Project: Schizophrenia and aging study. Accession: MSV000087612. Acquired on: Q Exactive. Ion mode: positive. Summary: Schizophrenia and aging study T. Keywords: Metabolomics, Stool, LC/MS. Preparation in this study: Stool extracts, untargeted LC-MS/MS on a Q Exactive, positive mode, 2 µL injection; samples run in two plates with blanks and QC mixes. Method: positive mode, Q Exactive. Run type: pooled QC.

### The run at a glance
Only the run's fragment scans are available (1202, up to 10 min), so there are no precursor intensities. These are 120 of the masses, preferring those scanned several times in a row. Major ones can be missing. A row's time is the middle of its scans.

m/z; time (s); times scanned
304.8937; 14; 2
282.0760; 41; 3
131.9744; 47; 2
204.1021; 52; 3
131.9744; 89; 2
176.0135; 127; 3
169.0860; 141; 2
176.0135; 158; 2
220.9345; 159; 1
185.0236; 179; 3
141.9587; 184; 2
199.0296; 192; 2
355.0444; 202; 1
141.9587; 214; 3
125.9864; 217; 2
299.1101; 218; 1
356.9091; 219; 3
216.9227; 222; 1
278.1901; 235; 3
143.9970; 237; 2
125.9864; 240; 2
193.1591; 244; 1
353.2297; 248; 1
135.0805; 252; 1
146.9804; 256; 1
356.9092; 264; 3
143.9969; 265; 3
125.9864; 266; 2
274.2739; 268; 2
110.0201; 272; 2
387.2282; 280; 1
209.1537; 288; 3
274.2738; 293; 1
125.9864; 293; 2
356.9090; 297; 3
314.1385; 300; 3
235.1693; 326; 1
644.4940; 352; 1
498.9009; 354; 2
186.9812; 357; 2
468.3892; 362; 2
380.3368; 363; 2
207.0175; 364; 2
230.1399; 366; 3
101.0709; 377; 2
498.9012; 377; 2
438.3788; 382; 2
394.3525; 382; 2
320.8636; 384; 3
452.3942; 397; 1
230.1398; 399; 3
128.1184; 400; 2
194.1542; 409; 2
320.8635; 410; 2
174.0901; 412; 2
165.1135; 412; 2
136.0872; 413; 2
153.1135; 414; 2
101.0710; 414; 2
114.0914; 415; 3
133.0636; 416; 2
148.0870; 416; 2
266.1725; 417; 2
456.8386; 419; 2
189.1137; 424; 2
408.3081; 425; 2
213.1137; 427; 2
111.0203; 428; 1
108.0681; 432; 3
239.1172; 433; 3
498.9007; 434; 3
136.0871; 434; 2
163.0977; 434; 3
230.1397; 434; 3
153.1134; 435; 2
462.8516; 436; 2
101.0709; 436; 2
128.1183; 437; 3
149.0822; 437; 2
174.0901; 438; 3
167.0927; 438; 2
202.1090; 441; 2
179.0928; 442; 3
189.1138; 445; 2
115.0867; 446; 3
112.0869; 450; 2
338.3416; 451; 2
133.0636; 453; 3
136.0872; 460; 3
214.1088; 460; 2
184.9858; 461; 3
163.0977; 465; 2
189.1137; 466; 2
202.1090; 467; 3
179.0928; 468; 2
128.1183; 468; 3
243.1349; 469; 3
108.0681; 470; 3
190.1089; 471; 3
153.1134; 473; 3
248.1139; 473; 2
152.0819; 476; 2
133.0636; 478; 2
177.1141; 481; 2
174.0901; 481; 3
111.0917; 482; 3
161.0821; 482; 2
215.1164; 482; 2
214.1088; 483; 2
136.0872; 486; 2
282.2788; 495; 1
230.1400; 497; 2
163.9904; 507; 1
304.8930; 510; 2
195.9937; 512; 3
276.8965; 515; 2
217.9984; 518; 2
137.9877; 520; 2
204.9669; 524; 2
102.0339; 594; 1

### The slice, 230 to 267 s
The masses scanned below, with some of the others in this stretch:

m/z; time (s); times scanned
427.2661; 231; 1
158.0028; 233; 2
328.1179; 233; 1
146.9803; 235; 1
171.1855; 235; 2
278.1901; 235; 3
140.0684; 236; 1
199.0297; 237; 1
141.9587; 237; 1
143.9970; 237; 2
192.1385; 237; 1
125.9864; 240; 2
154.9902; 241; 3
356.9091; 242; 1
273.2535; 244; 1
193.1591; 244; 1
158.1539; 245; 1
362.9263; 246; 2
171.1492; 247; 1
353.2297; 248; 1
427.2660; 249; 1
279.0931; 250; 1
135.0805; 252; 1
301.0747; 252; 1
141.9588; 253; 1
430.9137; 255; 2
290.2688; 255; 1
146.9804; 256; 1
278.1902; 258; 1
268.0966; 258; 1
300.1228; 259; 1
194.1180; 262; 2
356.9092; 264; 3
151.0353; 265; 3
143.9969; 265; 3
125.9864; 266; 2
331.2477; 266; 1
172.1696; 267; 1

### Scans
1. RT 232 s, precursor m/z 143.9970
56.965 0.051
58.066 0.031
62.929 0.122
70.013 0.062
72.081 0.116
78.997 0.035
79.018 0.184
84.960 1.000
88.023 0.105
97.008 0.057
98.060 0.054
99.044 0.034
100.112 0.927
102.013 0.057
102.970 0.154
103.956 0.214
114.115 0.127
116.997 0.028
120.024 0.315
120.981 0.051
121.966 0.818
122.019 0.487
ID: By mass alone: 79.018 C5H3O+. Formula: undetermined. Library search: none.

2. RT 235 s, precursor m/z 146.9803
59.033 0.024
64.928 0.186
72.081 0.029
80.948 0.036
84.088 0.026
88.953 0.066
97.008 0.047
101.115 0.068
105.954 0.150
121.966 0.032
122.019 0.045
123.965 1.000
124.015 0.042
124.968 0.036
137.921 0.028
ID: Likely inorganic or metal-containing ion. A better scan would help confirm this.

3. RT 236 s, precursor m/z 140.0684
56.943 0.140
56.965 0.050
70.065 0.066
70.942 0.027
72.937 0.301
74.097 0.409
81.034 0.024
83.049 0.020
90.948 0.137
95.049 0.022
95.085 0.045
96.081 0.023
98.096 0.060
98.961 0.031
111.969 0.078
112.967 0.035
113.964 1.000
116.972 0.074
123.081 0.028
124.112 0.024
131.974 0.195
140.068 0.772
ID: By mass alone: 70.065 C4H8N+. Formula: undetermined. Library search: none.

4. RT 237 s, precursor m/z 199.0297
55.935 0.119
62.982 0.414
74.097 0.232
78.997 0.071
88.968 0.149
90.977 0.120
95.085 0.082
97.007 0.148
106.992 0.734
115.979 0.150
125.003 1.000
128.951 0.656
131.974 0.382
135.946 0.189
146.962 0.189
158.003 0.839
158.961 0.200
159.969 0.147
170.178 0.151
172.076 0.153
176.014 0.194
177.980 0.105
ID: Formula: undetermined. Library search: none.

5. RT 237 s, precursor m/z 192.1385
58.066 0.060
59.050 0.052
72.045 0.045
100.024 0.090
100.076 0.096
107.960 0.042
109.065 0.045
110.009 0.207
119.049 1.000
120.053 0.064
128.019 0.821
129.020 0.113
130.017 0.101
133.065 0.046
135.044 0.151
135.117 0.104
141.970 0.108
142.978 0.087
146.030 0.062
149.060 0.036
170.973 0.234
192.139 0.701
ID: Fragment formulas: 135.117 C10H15+, 119.049 C8H7O+, 100.076 C5H10NO+. Tentative composition C12H18NO+.

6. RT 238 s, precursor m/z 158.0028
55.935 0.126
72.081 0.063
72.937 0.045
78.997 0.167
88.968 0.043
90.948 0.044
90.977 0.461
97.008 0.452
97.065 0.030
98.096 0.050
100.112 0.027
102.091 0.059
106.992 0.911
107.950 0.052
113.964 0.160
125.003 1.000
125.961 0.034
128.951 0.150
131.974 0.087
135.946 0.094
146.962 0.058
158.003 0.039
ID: Formula: undetermined. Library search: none.

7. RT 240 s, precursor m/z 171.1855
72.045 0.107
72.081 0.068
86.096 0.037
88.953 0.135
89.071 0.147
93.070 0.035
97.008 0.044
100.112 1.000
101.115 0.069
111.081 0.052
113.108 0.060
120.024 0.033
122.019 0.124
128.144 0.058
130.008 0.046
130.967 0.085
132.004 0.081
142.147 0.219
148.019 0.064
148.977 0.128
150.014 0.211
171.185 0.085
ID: Peaks explained: 113.108 C6H13N2+, 100.112 C6H14N+, 72.081 C4H10N+. Likely formula C10H22N2 ([M+H]+, ion C10H23N2+).
Structure candidates for C10H22N2 [M+H]+, most likely first: N,N,N',N'-tetraethylethene-1,2-diamine, CCN(C=CN(CC)CC)CC: 17% | not listed: 83%

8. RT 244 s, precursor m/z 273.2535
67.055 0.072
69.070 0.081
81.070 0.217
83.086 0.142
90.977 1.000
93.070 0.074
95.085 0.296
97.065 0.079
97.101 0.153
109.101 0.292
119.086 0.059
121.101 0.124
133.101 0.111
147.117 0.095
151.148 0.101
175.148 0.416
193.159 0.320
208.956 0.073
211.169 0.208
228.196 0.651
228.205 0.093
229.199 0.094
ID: Mass differences fit C2H7N to 228.196. By mass alone: 109.101 C8H13+, 97.101 C7H13+, 95.085 C7H11+, 83.086 C6H11+, 81.070 C6H9+. Formula: undetermined. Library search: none.

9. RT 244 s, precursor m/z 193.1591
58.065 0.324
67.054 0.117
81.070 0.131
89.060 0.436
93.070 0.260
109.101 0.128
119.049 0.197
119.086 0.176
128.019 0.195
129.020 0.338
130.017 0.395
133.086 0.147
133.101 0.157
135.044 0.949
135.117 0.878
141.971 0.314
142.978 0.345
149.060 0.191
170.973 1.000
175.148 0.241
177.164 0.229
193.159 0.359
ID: Mass differences fit H2O to 175.148. Assigned ions: 175.148 C13H19+, 135.117 C10H15+, 119.086 C9H11+, 93.070 C7H9+. Tentative composition C13H21O+. May be an in-source fragment. Much of the strong signal is not assigned to this ion.

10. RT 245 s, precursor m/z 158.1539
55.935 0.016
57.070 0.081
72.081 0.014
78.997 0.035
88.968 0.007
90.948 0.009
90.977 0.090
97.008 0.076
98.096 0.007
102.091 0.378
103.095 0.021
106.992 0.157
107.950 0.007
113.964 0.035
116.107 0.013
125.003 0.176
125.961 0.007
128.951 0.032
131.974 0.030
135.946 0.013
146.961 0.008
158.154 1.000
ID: Mass differences fit C4H8 to 102.091. Fragment formulas: 102.091 C5H12NO+, 57.070 C4H9+. The ion is C9H20NO+.

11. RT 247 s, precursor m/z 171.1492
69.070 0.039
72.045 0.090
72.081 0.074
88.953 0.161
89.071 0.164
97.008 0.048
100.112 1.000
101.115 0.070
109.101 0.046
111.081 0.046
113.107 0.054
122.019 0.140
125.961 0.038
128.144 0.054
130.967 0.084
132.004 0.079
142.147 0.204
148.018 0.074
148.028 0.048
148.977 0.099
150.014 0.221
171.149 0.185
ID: Assigned ions: 128.144 C8H18N+, 113.107 C6H13N2+, 100.112 C6H14N+, 89.071 C3H9N2O+, 72.081 C4H10N+, 72.045 C3H6NO+. Likely formula C9H18N2O ([M+H]+, ion C9H19N2O+).

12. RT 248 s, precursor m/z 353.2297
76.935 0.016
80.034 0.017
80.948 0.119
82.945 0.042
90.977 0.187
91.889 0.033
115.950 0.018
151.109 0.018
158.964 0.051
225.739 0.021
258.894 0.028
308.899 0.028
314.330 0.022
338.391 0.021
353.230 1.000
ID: Tentative composition C18H34NaO5+. A better scan would help confirm this.

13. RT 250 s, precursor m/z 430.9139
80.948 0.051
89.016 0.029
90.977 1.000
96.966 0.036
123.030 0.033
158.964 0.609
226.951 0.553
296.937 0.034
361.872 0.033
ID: Likely salt cluster ion.

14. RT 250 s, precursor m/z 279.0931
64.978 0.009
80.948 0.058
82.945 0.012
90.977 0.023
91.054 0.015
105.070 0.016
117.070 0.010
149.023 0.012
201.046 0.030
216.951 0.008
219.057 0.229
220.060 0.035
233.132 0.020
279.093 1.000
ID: Mass differences fit C6H6 to 201.046. Tentative composition C18H16OP+.

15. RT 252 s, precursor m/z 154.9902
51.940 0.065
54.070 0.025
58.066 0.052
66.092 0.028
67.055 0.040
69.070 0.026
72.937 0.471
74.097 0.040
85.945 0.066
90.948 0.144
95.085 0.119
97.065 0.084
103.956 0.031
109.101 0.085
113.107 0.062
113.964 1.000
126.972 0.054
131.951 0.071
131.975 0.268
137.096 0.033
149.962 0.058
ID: Likely inorganic or metal-containing ion.

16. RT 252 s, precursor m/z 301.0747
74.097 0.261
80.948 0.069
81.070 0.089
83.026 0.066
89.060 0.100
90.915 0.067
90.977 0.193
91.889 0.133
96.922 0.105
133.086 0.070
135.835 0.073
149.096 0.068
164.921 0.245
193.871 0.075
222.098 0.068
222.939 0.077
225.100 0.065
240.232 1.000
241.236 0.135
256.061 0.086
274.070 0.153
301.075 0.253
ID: The ion is C18H15NaOP+. This ion alone may not settle the call. Much of the strong signal is not assigned to this ion.

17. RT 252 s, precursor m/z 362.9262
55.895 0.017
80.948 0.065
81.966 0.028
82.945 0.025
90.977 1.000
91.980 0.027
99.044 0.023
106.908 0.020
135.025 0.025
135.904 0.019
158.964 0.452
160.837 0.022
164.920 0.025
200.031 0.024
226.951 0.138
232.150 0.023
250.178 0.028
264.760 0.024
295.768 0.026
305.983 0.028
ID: Likely salt cluster ion.

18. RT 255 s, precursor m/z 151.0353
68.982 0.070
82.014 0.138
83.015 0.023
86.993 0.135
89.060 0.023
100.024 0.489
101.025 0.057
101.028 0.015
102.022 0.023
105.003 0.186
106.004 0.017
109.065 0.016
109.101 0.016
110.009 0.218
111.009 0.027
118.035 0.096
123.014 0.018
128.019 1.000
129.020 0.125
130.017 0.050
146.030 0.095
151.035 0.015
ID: Probably not a sample metabolite as such: magnesium adduct ion, MgC5H7N2O2+.

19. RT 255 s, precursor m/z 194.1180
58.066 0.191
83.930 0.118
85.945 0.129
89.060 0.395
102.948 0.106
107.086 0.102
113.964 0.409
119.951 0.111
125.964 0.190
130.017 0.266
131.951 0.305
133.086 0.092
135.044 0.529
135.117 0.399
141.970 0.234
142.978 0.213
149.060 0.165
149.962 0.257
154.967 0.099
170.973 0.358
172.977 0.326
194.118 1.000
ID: Mass differences fit C2H7N to 149.060, C3H9N to 135.044. The ion is C11H16NO2+. A better scan would help confirm this. Much of the strong signal is not assigned to this ion.

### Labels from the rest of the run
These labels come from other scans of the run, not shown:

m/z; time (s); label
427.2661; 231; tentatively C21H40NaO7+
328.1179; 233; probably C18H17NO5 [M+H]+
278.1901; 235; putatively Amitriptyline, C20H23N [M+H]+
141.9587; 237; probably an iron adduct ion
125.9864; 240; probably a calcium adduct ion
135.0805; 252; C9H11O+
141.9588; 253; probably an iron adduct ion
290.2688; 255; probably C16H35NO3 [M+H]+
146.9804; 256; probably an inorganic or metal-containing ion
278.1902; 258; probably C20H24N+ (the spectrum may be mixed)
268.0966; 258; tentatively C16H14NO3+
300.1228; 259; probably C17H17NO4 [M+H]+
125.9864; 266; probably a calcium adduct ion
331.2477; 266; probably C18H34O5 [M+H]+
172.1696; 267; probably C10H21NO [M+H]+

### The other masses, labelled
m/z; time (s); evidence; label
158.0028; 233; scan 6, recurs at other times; no label (perhaps background, or a peak's tail)
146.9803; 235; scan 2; probably an inorganic or metal-containing ion
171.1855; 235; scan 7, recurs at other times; probably C10H22N2 [M+H]+ (perhaps background, or a peak's tail)
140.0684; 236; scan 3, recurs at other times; no label (perhaps background, or a peak's tail)
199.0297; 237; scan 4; no label
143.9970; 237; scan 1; no label
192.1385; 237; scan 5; tentatively C12H18NO+
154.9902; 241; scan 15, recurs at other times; probably an inorganic or metal-containing ion (perhaps background, or a peak's tail)
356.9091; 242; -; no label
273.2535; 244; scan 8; no label
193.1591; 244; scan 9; tentatively C13H21O+ (the spectrum may be mixed)
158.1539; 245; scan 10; probably C9H20NO+
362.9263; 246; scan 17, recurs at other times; probably a salt cluster ion (perhaps background, or a peak's tail)
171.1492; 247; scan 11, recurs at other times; probably C9H18N2O [M+H]+ (perhaps background, or a peak's tail)
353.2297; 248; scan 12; tentatively C18H34NaO5+
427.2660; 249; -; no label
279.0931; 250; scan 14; tentatively C18H16OP+
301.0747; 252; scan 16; probably C18H15NaOP+ (the spectrum may be mixed)
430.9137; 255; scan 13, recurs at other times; probably a salt cluster ion (perhaps background, or a peak's tail)
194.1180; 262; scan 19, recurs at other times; probably C11H16NO2+ (the spectrum may be mixed) (perhaps background, or a peak's tail)
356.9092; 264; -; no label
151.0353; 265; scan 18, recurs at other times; probably a magnesium adduct ion (perhaps background, or a peak's tail)
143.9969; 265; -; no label